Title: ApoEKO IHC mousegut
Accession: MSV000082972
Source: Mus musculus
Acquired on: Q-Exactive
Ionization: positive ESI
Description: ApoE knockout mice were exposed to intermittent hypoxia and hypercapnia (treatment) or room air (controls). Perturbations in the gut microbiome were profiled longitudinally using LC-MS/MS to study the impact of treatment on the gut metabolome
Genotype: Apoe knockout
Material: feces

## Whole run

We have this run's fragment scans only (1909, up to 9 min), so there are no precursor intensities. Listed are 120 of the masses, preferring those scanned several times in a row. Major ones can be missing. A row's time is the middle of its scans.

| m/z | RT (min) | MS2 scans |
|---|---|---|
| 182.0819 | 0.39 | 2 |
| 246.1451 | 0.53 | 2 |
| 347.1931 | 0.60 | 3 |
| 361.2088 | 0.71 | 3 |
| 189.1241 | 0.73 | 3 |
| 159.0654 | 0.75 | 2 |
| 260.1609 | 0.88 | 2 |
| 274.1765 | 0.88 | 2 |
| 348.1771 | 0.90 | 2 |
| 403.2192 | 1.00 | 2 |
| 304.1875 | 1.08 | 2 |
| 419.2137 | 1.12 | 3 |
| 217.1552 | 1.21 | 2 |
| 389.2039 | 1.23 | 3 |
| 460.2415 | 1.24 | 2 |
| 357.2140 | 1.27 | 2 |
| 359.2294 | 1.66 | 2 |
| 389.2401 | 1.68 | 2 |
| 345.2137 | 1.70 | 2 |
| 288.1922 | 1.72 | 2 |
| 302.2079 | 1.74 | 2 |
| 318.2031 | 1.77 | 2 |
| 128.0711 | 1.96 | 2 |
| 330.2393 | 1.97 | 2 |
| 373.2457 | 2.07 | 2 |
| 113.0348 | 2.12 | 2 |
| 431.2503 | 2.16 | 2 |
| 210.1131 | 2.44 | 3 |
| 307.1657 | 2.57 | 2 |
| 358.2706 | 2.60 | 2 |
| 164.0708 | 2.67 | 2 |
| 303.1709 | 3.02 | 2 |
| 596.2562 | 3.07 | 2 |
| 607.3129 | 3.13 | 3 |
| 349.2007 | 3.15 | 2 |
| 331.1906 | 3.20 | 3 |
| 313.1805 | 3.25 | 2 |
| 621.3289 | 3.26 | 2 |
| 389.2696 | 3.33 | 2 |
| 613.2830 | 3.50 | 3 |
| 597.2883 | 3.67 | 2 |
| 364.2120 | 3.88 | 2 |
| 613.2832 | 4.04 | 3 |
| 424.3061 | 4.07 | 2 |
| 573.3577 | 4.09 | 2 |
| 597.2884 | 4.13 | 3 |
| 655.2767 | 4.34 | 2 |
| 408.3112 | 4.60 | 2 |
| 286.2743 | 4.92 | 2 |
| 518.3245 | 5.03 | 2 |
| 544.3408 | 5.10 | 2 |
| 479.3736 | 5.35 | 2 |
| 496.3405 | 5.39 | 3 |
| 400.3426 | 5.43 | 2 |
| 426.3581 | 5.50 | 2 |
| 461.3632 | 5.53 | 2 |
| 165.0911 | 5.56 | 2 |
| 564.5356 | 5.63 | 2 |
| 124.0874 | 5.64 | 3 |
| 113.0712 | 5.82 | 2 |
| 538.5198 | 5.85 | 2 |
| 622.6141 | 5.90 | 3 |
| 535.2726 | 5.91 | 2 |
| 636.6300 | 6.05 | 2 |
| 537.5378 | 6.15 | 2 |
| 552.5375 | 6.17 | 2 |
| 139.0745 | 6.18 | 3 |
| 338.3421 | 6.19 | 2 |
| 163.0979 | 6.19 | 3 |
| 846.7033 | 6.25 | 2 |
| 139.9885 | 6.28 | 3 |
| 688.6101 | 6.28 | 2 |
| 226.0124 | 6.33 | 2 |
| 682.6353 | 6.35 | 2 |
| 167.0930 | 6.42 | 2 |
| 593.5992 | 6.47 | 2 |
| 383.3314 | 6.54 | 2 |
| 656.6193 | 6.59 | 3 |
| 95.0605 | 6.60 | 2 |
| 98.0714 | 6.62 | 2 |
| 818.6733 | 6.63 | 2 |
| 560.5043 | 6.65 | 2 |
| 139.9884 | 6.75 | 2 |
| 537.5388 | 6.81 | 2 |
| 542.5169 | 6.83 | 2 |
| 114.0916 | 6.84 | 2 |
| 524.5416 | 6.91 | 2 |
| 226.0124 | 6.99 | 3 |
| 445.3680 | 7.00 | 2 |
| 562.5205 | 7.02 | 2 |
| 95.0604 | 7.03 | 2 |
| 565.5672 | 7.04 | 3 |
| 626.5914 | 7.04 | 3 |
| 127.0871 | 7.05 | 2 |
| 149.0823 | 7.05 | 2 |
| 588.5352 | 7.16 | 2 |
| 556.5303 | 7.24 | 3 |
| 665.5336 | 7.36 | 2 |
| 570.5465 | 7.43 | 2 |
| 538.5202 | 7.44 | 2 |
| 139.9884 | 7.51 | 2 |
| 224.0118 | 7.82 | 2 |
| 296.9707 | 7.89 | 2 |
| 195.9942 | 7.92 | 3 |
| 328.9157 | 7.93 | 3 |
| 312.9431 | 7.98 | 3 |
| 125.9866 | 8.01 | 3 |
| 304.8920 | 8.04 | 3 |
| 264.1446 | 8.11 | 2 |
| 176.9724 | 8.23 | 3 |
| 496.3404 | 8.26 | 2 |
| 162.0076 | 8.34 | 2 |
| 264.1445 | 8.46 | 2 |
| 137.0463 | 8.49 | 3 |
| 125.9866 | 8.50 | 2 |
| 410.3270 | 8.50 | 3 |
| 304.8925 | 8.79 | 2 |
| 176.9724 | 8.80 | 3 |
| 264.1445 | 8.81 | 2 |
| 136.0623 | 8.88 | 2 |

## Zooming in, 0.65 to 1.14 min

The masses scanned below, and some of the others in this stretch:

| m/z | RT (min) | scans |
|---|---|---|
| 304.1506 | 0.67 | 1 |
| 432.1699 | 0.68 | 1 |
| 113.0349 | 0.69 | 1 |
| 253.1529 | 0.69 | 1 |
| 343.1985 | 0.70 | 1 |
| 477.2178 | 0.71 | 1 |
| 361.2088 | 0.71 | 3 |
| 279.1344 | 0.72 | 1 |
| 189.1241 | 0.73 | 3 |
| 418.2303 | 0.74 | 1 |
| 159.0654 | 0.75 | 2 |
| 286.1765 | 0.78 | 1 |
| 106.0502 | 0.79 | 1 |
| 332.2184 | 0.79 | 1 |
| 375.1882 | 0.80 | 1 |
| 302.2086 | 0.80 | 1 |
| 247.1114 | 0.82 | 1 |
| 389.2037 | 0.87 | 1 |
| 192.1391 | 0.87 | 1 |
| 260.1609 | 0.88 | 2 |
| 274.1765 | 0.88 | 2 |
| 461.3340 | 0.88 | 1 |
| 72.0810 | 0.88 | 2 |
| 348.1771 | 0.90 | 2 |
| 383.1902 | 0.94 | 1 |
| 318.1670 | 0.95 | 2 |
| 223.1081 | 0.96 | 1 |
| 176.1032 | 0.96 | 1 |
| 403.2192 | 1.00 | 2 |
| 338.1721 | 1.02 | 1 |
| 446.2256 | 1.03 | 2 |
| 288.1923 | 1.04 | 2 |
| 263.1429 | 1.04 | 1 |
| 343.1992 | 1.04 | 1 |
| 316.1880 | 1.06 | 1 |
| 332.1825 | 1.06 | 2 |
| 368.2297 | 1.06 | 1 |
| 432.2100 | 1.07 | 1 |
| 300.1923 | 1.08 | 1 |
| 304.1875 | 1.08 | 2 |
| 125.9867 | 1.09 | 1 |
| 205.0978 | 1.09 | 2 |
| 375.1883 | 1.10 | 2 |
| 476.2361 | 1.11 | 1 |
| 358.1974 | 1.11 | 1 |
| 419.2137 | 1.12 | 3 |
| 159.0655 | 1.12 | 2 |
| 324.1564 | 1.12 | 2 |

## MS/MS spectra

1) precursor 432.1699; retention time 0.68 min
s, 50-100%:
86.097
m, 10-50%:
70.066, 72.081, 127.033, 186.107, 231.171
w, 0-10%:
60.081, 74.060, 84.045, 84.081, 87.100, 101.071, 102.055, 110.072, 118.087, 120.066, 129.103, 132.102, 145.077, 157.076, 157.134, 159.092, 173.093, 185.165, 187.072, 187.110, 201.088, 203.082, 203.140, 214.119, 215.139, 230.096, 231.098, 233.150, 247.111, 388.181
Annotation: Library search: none. Formula: undetermined. Small ions: 86.097 C5H12N+, 72.081 C4H10N+, 70.066 C4H8N+, 60.081 C3H10N+. Commonly read as 86.097 (leucine or isoleucine immonium), 70.066 (proline immonium), though other structures fit.

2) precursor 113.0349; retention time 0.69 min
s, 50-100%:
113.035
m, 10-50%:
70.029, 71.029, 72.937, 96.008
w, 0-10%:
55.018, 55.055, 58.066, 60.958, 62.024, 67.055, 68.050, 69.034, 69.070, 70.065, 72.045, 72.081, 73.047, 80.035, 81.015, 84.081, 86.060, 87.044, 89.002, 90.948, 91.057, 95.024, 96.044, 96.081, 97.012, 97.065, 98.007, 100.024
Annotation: The ion is C4H5N2O2+.

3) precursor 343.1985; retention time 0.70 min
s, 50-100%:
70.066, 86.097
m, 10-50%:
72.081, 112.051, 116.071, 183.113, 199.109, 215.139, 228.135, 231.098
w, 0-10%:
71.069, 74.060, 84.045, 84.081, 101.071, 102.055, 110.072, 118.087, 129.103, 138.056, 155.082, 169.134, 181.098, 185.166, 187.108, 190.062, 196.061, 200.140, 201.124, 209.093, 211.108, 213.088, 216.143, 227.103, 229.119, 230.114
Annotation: [M+H]+ of C15H26N4O5; a weak lead is Leu-Asn-Pro, CC(C)CC(N)C(=O)NC(CC(N)=O)C(=O)N1CCCC1C(=O)O or something close to it.
Fragment ions:
m/z 231.098 C9H15N2O5+
m/z 230.114 C9H16N3O4+
m/z 229.119 C10H17N2O4+
m/z 228.135 C10H18N3O3+
m/z 227.103 C10H15N2O4+
m/z 215.139 C10H19N2O3+
m/z 211.108 C10H15N2O3+
m/z 199.109 C9H15N2O3+
m/z 196.061 C9H10NO4+
m/z 187.108 C8H15N2O3+
m/z 183.113 C9H15N2O2+
m/z 129.103 C6H13N2O+
m/z 118.087 C5H12NO2+
m/z 116.071 C5H10NO2+
m/z 112.051 C4H6N3O+
m/z 110.072 C5H8N3+
m/z 101.071 C4H9N2O+
m/z 86.097 C5H12N+
m/z 84.081 C5H10N+
m/z 84.045 C4H6NO+
m/z 72.081 C4H10N+
m/z 70.066 C4H8N+
Ranked candidates for C15H26N4O5 [M+H]+:
0.12 Leu-Asn-Pro, CC(C)CC(N)C(=O)NC(CC(N)=O)C(=O)N1CCCC1C(=O)O
0.06 Ile-Asn-Pro, CCC(C)C(N)C(=O)NC(CC(N)=O)C(=O)N1CCCC1C(=O)O
0.82 other

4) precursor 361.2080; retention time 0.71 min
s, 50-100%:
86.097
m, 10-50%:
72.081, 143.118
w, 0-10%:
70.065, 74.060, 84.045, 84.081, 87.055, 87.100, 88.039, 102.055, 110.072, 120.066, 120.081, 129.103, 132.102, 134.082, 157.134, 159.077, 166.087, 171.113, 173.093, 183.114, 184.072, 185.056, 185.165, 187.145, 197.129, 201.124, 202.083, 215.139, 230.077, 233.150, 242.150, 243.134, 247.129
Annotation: Ion C15H29N4O6+, likely [M+H]+ of C15H28N4O6; structure open.
Fragment ions:
m/z 243.134 C11H19N2O4+
m/z 230.077 C8H12N3O5+
m/z 215.139 C10H19N2O3+
m/z 202.083 C7H12N3O4+
m/z 201.124 C9H17N2O3+
m/z 185.165 C10H21N2O+
m/z 185.056 C7H9N2O4+
m/z 173.093 C7H13N2O3+
m/z 171.113 C8H15N2O2+
m/z 143.118 C7H15N2O+
m/z 134.082 C5H12NO3+
m/z 132.102 C6H14NO2+
m/z 129.103 C6H13N2O+
m/z 120.081 C8H10N+
m/z 120.066 C4H10NO3+
m/z 102.055 C4H8NO2+
m/z 88.039 C3H6NO2+
m/z 87.055 C3H7N2O+
m/z 86.097 C5H12N+
m/z 84.081 C5H10N+
m/z 74.060 C3H8NO+
m/z 72.081 C4H10N+
m/z 70.065 C4H8N+

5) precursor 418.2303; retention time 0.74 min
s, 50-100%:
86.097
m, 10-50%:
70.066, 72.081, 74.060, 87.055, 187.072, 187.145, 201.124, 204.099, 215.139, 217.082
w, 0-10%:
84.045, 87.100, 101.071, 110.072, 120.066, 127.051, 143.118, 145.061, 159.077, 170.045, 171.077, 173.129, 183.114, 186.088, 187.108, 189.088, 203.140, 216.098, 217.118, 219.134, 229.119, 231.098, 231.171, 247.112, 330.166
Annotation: Ion C17H32N5O7+, likely [M+H]+ of C17H31N5O7; structure open. Class: Polypeptides. This scan alone may not settle the call.
Fragment ions:
m/z 231.171 C11H23N2O3+
m/z 229.119 C10H17N2O4+
m/z 219.134 C9H19N2O4+
m/z 217.118 C9H17N2O4+
m/z 217.082 C8H13N2O5+
m/z 216.098 C8H14N3O4+
m/z 215.139 C10H19N2O3+
m/z 204.099 C7H14N3O4+
m/z 203.140 C9H19N2O3+
m/z 201.124 C9H17N2O3+
m/z 189.088 C7H13N2O4+
m/z 187.145 C9H19N2O2+
m/z 187.108 C8H15N2O3+
m/z 187.072 C7H11N2O4+
m/z 186.088 C7H12N3O3+
m/z 173.129 C8H17N2O2+
m/z 170.045 C7H8NO4+
m/z 159.077 C6H11N2O3+
m/z 143.118 C7H15N2O+
m/z 127.051 C5H7N2O2+
m/z 120.066 C4H10NO3+
m/z 110.072 C5H8N3+
m/z 101.071 C4H9N2O+
m/z 87.055 C3H7N2O+
m/z 86.097 C5H12N+
m/z 84.045 C4H6NO+
m/z 74.060 C3H8NO+
m/z 72.081 C4H10N+
m/z 70.066 C4H8N+
Ranked candidates for C17H31N5O7 [M+H]+:
0.08 CC(C)CC(NC(=O)C(N)C(C)O)C(=O)NC(CC(N)=O)C(=O)NC(C)C(=O)O (in silico)
0.03 CCC(C)C(NC(=O)C(N)C(C)O)C(=O)NC(CC(N)=O)C(=O)NC(C)C(=O)O (in silico)
0.89 other

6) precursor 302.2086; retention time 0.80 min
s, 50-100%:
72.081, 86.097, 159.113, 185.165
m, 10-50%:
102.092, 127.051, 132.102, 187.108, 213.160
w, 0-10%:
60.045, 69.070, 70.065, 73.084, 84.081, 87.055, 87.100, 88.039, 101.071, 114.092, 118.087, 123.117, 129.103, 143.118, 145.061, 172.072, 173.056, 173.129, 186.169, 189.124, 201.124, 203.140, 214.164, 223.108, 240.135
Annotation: [M+H]+ of C14H27N3O4; a weak lead is Val-Ala-Ile, CCC(C)C(NC(=O)C(C)NC(=O)C(N)C(C)C)C(=O)O or something close to it.
Fragment ions:
m/z 213.160 C11H21N2O2+
m/z 203.140 C9H19N2O3+
m/z 189.124 C8H17N2O3+
m/z 187.108 C8H15N2O3+
m/z 185.165 C10H21N2O+
m/z 173.129 C8H17N2O2+
m/z 173.056 C6H9N2O4+
m/z 159.113 C7H15N2O2+
m/z 132.102 C6H14NO2+
m/z 127.051 C5H7N2O2+
m/z 114.092 C6H12NO+
m/z 102.092 C5H12NO+
m/z 87.055 C3H7N2O+
m/z 86.097 C5H12N+
m/z 72.081 C4H10N+

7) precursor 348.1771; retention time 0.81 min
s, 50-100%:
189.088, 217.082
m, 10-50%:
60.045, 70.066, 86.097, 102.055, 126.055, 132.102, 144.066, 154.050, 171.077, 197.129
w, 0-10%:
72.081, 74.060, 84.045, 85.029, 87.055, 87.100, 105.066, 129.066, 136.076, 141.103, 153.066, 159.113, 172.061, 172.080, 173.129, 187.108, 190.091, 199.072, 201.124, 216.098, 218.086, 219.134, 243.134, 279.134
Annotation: Ion C14H26N3O7+, likely [M+H]+ of C14H25N3O7; structure open.
Fragment ions:
m/z 243.134 C11H19N2O4+
m/z 219.134 C9H19N2O4+
m/z 217.082 C8H13N2O5+
m/z 201.124 C9H17N2O3+
m/z 197.129 C10H17N2O2+
m/z 189.088 C7H13N2O4+
m/z 187.108 C8H15N2O3+
m/z 173.129 C8H17N2O2+
m/z 172.061 C7H10NO4+
m/z 171.077 C7H11N2O3+
m/z 154.050 C7H8NO3+
m/z 153.066 C7H9N2O2+
m/z 144.066 C6H10NO3+
m/z 141.103 C7H13N2O+
m/z 132.102 C6H14NO2+
m/z 129.066 C5H9N2O2+
m/z 126.055 C6H8NO2+
m/z 105.066 C3H9N2O2+
m/z 102.055 C4H8NO2+
m/z 87.055 C3H7N2O+
m/z 86.097 C5H12N+
m/z 84.045 C4H6NO+
m/z 74.060 C3H8NO+
m/z 72.081 C4H10N+
m/z 70.066 C4H8N+
m/z 60.045 C2H6NO+
Ranked candidates for C14H25N3O7 [M+H]+:
0.24 Ser-Glu-Leu, CC(C)CC(NC(=O)C(CCC(=O)O)NC(=O)C(N)CO)C(=O)O
0.07 Ser-Glu-Ile, CCC(C)C(NC(=O)C(CCC(=O)O)NC(=O)C(N)CO)C(=O)O
0.69 other

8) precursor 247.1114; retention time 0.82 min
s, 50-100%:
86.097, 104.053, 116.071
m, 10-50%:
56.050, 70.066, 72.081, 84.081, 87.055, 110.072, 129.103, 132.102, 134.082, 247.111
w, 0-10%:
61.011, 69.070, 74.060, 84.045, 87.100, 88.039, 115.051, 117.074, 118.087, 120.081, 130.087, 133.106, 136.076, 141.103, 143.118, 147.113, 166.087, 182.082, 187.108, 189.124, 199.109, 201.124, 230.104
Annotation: [M+H]+ of C10H18N2O3S; probably Methionylproline, CSCCC(N)C(=O)N1CCCC1C(=O)O or a near isomer.
Fragment ions:
m/z 247.111 precursor
m/z 201.124 C9H17N2O3+
m/z 199.109 C9H15N2O3+
m/z 189.124 C8H17N2O3+
m/z 187.108 C8H15N2O3+
m/z 182.082 C9H12NO3+
m/z 147.113 C6H15N2O2+
m/z 143.118 C7H15N2O+
m/z 134.082 C5H12NO3+
m/z 132.102 C6H14NO2+
m/z 130.087 C6H12NO2+
m/z 129.103 C6H13N2O+
m/z 120.081 C8H10N+
m/z 118.087 C5H12NO2+
m/z 116.071 C5H10NO2+
m/z 115.051 C4H7N2O2+
m/z 104.053 C4H10NS+
m/z 88.039 C3H6NO2+
m/z 87.055 C3H7N2O+
m/z 86.097 C5H12N+
m/z 84.081 C5H10N+
m/z 84.045 C4H6NO+
m/z 74.060 C3H8NO+
m/z 72.081 C4H10N+
m/z 70.066 C4H8N+
m/z 69.070 C5H9+
m/z 61.011 C2H5S+
m/z 56.050 C3H6N+

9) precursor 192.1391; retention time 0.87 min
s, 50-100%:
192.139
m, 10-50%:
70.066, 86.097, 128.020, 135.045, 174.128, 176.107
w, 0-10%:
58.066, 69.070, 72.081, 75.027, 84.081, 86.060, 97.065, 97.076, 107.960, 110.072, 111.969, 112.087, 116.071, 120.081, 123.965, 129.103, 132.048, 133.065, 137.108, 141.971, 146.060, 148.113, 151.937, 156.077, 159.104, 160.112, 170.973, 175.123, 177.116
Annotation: Ion formula probably C12H18NO+. This scan alone may not settle the call.
Fragment ions:
m/z 192.139 precursor
m/z 177.116 C11H15NO+•
m/z 176.107 C11H14NO+
m/z 174.128 C12H16N+
m/z 160.112 C11H14N+
m/z 159.104 C11H13N+•
m/z 148.113 C10H14N+
m/z 133.065 C9H9O+
m/z 120.081 C8H10N+
m/z 97.065 C6H9O+
m/z 86.097 C5H12N+
m/z 86.060 C4H8NO+
m/z 84.081 C5H10N+
m/z 72.081 C4H10N+
m/z 70.066 C4H8N+
m/z 69.070 C5H9+
m/z 58.066 C3H8N+

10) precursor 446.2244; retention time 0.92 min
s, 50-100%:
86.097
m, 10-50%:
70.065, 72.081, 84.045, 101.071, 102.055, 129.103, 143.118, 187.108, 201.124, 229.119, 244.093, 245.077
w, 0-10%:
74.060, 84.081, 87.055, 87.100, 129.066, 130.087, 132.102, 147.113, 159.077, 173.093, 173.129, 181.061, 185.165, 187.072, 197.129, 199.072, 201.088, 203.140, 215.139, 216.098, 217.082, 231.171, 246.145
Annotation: Ion C18H32N5O8+, likely [M+H]+ of C18H31N5O8; structure open. This scan alone may not settle the call.
Fragment ions:
m/z 246.145 C10H20N3O4+
m/z 245.077 C9H13N2O6+
m/z 244.093 C9H14N3O5+
m/z 231.171 C11H23N2O3+
m/z 229.119 C10H17N2O4+
m/z 217.082 C8H13N2O5+
m/z 216.098 C8H14N3O4+
m/z 215.139 C10H19N2O3+
m/z 203.140 C9H19N2O3+
m/z 201.124 C9H17N2O3+
m/z 201.088 C8H13N2O4+
m/z 199.072 C8H11N2O4+
m/z 197.129 C10H17N2O2+
m/z 187.108 C8H15N2O3+
m/z 187.072 C7H11N2O4+
m/z 185.165 C10H21N2O+
m/z 181.061 C8H9N2O3+
m/z 173.129 C8H17N2O2+
m/z 173.093 C7H13N2O3+
m/z 159.077 C6H11N2O3+
m/z 147.113 C6H15N2O2+
m/z 143.118 C7H15N2O+
m/z 132.102 C6H14NO2+
m/z 130.087 C6H12NO2+
m/z 129.103 C6H13N2O+
m/z 129.066 C5H9N2O2+
m/z 102.055 C4H8NO2+
m/z 101.071 C4H9N2O+
m/z 87.055 C3H7N2O+
m/z 86.097 C5H12N+
m/z 84.081 C5H10N+
m/z 84.045 C4H6NO+
m/z 74.060 C3H8NO+
m/z 72.081 C4H10N+
m/z 70.065 C4H8N+

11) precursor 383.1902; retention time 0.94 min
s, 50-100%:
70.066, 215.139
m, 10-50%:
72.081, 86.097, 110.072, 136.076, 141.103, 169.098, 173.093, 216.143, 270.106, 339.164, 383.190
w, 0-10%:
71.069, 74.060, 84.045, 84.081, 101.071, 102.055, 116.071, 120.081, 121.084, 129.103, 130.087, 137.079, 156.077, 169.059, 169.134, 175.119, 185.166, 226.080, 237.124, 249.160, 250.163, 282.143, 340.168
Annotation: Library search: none. Formula: undetermined. Small ions: 173.093 C7H13N2O3+, 169.098 C8H13N2O2+, 156.077 C6H10N3O2+, 141.103 C7H13N2O+, 136.076 C8H10NO+, 129.103 C6H13N2O+, 120.081 C8H10N+, 110.072 C5H8N3+, 86.097 C5H12N+, 84.081 C5H10N+, 84.045 C4H6NO+, 74.060 C3H8NO+, 72.081 C4H10N+, 70.066 C4H8N+. Commonly read as 136.076 (tyrosine immonium), 110.072 (histidine immonium), 86.097 (leucine or isoleucine immonium), though other structures fit.

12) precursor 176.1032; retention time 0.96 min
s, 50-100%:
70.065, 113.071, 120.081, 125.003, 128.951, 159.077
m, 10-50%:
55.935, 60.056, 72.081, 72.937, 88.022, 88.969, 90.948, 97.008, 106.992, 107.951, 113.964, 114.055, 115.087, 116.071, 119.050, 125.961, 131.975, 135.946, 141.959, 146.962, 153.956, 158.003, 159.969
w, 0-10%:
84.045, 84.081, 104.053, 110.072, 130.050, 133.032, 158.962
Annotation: The ion is C6H14N3O3+. This scan alone may not settle the call. Some main peaks are unassigned, so the spectrum may be mixed.

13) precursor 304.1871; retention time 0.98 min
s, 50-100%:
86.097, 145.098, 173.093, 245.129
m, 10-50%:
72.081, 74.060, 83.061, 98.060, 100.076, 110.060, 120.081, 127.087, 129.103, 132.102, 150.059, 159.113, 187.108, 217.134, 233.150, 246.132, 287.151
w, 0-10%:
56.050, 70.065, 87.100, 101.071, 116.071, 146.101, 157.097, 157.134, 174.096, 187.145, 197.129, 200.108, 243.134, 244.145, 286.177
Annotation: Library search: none. Formula: undetermined. Small ions: 173.093 C7H13N2O3+, 159.113 C7H15N2O2+, 157.134 C8H17N2O+, 157.097 C7H13N2O2+, 145.098 C6H13N2O2+, 132.102 C6H14NO2+, 129.103 C6H13N2O+, 127.087 C6H11N2O+, 120.081 C8H10N+, 116.071 C5H10NO2+, 110.060 C6H8NO+, 101.071 C4H9N2O+, 100.076 C5H10NO+, 98.060 C5H8NO+, 86.097 C5H12N+, 83.061 C4H7N2+, 74.060 C3H8NO+, 72.081 C4H10N+, 70.065 C4H8N+, 56.050 C3H6N+. Commonly read as 86.097 (leucine or isoleucine immonium), though other structures fit.

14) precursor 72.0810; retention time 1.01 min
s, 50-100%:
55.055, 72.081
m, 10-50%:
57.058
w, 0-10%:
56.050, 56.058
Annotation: The ion is C4H10N+. Possibly formed in the source.
Fragment ions:
m/z 72.081 precursor
m/z 55.055 C4H7+

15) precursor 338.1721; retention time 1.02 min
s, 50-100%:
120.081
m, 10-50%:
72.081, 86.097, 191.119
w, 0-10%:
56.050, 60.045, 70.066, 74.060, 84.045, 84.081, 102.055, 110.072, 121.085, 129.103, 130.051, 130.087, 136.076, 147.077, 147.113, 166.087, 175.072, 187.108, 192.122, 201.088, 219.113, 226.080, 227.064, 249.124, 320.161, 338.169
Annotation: [M+H]+ of C16H23N3O5; a weak lead is Thr-Ala-Phe, CC(NC(=O)C(N)C(C)O)C(=O)NC(Cc1ccccc1)C(=O)O or something close to it.
Fragment ions:
m/z 338.169 precursor
m/z 320.161 C16H22N3O4+
m/z 249.124 C13H17N2O3+
m/z 219.113 C12H15N2O2+
m/z 191.119 C11H15N2O+
m/z 166.087 C9H12NO2+
m/z 129.103 C6H13N2O+
m/z 120.081 C8H10N+
m/z 110.072 C5H8N3+
m/z 102.055 C4H8NO2+
m/z 86.097 C5H12N+
m/z 84.081 C5H10N+
m/z 84.045 C4H6NO+
m/z 74.060 C3H8NO+
m/z 72.081 C4H10N+
m/z 70.066 C4H8N+

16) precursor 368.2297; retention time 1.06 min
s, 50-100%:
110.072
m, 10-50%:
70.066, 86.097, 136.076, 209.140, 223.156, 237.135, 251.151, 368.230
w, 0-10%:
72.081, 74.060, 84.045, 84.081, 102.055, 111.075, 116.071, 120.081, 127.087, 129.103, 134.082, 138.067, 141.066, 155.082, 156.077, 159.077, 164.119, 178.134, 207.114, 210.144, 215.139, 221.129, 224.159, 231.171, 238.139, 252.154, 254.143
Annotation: Ion C17H30N5O4+, likely [M+H]+ of C17H29N5O4; structure open.
Fragment ions:
m/z 368.230 precursor
m/z 251.151 C12H19N4O2+
m/z 237.135 C11H17N4O2+
m/z 231.171 C11H23N2O3+
m/z 223.156 C11H19N4O+
m/z 221.129 C12H17N2O2+
m/z 215.139 C10H19N2O3+
m/z 209.140 C10H17N4O+
m/z 178.134 C10H16N3+
m/z 164.119 C9H14N3+
m/z 155.082 C7H11N2O2+
m/z 138.067 C6H8N3O+
m/z 136.076 C8H10NO+
m/z 127.087 C6H11N2O+
m/z 120.081 C8H10N+
m/z 110.072 C5H8N3+
m/z 86.097 C5H12N+
m/z 72.081 C4H10N+
m/z 70.066 C4H8N+
Ranked candidates for C17H29N5O4 [M+H]+:
0.17 CCC(C)C(NC(=O)C(NC(=O)C(N)Cc1cnc[nH]1)C(C)C)C(=O)O
0.06 CC(C)CC(NC(=O)C(NC(=O)C(N)Cc1cnc[nH]1)C(C)C)C(=O)O
0.77 other

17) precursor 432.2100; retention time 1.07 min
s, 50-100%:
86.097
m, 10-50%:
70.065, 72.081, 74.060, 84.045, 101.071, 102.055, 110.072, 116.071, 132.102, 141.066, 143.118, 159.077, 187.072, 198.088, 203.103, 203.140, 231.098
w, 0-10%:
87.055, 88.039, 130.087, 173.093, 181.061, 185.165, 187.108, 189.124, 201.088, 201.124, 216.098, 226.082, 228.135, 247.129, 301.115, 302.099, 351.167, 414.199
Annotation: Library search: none. Ranked ion formulas (unconfirmed): C17H30N5O8+, score 0.57. Top candidate: [M+H]+ of C17H29N5O8. If C17H30N5O8+: assigned product ions: 414.199 C17H28N5O7+, 351.167 C16H23N4O5+, 302.099 C11H16N3O7+, 301.115 C11H17N4O6+, 247.129 C10H19N2O5+, 231.098 C9H15N2O5+, 228.135 C10H18N3O3+, 226.082 C9H12N3O4+, 216.098 C8H14N3O4+, 203.140 C9H19N2O3+, 203.103 C8H15N2O4+, 201.124 C9H17N2O3+, 201.088 C8H13N2O4+, 198.088 C8H12N3O3+, 189.124 C8H17N2O3+, 187.108 C8H15N2O3+, 187.072 C7H11N2O4+, 185.165 C10H21N2O+, 181.061 C8H9N2O3+, 173.093 C7H13N2O3+, 159.077 C6H11N2O3+, 143.118 C7H15N2O+, 141.066 C6H9N2O2+, 132.102 C6H14NO2+, 130.087 C6H12NO2+, 116.071 C5H10NO2+, 110.072 C5H8N3+, 102.055 C4H8NO2+, 101.071 C4H9N2O+, 88.039 C3H6NO2+, 87.055 C3H7N2O+, 86.097 C5H12N+, 84.045 C4H6NO+, 74.060 C3H8NO+, 72.081 C4H10N+, 70.065 C4H8N+.

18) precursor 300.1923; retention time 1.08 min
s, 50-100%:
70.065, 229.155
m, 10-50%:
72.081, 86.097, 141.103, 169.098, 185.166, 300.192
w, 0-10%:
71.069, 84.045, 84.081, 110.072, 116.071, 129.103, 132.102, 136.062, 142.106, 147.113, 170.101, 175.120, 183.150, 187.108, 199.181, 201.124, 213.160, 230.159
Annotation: [M+H]+ of C14H25N3O4; a weak lead is Ala-Pro-Ile, CCC(C)C(NC(=O)C1CCCN1C(=O)C(C)N)C(=O)O or something close to it. Class: Carboxylic acids and derivatives.
Fragment ions:
m/z 300.192 precursor
m/z 229.155 C11H21N2O3+
m/z 213.160 C11H21N2O2+
m/z 187.108 C8H15N2O3+
m/z 185.166 C10H21N2O+
m/z 169.098 C8H13N2O2+
m/z 141.103 C7H13N2O+
m/z 132.102 C6H14NO2+
m/z 116.071 C5H10NO2+
m/z 86.097 C5H12N+
m/z 84.081 C5H10N+
m/z 72.081 C4H10N+
m/z 70.065 C4H8N+
Ranked candidates for C14H25N3O4 [M+H]+:
0.11 Ala-Pro-Ile, CCC(C)C(NC(=O)C1CCCN1C(=O)C(C)N)C(=O)O
0.05 Ala-Pro-Leu, CC(C)CC(NC(=O)C1CCCN1C(=O)C(C)N)C(=O)O
0.84 other

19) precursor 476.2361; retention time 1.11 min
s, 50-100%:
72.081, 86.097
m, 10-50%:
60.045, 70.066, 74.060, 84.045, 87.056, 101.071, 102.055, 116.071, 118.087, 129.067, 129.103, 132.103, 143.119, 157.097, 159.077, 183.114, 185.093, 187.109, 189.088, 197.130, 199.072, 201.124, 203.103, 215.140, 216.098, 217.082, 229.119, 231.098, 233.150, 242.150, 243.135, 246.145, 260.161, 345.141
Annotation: Ion formula probably C19H34N5O9+.
Fragment ions:
m/z 345.141 C13H21N4O7+
m/z 260.161 C11H22N3O4+
m/z 246.145 C10H20N3O4+
m/z 243.135 C11H19N2O4+
m/z 242.150 C11H20N3O3+
m/z 233.150 C10H21N2O4+
m/z 231.098 C9H15N2O5+
m/z 229.119 C10H17N2O4+
m/z 217.082 C8H13N2O5+
m/z 216.098 C8H14N3O4+
m/z 215.140 C10H19N2O3+
m/z 203.103 C8H15N2O4+
m/z 201.124 C9H17N2O3+
m/z 199.072 C8H11N2O4+
m/z 197.130 C10H17N2O2+
m/z 189.088 C7H13N2O4+
m/z 187.109 C8H15N2O3+
m/z 185.093 C8H13N2O3+
m/z 183.114 C9H15N2O2+
m/z 159.077 C6H11N2O3+
m/z 157.097 C7H13N2O2+
m/z 143.119 C7H15N2O+
m/z 132.103 C6H14NO2+
m/z 129.103 C6H13N2O+
m/z 129.067 C5H9N2O2+
m/z 118.087 C5H12NO2+
m/z 116.071 C5H10NO2+
m/z 102.055 C4H8NO2+
m/z 101.071 C4H9N2O+
m/z 87.056 C3H7N2O+
m/z 86.097 C5H12N+
m/z 84.045 C4H6NO+
m/z 74.060 C3H8NO+
m/z 72.081 C4H10N+
m/z 70.066 C4H8N+
m/z 60.045 C2H6NO+

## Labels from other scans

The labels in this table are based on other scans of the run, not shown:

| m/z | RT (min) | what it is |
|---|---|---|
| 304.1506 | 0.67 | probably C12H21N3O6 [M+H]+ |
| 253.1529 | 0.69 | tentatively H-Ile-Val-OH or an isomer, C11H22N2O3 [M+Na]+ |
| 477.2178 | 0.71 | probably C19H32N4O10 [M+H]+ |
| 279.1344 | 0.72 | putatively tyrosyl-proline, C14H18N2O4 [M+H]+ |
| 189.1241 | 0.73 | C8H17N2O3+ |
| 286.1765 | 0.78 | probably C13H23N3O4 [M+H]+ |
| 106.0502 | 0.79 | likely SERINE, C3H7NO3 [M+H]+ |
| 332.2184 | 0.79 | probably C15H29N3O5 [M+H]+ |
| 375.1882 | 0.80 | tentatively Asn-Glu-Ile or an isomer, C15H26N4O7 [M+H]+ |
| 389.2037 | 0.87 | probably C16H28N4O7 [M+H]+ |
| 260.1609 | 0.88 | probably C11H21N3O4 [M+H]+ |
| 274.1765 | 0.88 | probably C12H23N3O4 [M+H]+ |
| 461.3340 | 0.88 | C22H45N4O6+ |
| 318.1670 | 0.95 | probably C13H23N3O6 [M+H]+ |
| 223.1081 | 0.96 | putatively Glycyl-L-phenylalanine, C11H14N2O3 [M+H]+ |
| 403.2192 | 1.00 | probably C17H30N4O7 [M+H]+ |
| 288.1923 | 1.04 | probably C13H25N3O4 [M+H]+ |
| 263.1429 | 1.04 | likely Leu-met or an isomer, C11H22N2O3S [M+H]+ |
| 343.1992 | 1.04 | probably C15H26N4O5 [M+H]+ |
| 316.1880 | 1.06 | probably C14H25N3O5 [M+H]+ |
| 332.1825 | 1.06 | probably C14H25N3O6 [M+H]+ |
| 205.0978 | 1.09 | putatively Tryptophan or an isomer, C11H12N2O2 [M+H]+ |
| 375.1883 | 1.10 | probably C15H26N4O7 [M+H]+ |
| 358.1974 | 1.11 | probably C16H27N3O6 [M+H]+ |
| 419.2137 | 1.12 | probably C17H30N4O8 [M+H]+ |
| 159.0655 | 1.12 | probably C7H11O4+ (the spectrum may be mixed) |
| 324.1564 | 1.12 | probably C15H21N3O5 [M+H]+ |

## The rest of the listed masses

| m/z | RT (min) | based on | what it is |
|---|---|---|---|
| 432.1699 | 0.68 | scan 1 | unassigned |
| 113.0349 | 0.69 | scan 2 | probably C4H5N2O2+ |
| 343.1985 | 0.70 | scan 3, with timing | tentatively Leu-Asn-Pro or an isomer, C15H26N4O5 [M+H]+, though it may just be [M+H-H2O]+ of the molecule that gives 361.2088 (C15H28N4O6) |
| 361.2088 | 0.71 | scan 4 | probably C15H28N4O6 [M+H]+ |
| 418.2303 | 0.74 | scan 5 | probably C17H31N5O7 [M+H]+ |
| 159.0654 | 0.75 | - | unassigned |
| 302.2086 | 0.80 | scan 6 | tentatively Val-Ala-Ile or an isomer, C14H27N3O4 [M+H]+ |
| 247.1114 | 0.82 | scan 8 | likely Methionylproline or an isomer, C10H18N2O3S [M+H]+ |
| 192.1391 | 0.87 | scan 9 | tentatively C12H18NO+ |
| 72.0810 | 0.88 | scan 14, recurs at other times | C4H10N+ (perhaps background, or a peak's tail) |
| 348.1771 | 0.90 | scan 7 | probably C14H25N3O7 [M+H]+ |
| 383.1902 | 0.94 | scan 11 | unassigned |
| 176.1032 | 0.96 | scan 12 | probably C6H14N3O3+ (the spectrum may be mixed) |
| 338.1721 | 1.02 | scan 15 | tentatively Thr-Ala-Phe or an isomer, C16H23N3O5 [M+H]+ |
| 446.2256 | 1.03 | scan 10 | probably C18H31N5O8 [M+H]+ |
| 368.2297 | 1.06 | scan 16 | probably C17H29N5O4 [M+H]+ |
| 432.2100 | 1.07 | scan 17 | unassigned |
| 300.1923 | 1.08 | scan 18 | tentatively Ala-Pro-Ile or an isomer, C14H25N3O4 [M+H]+ |
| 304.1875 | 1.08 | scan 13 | unassigned |
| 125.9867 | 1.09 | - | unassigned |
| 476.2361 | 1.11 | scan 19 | tentatively C19H34N5O9+ |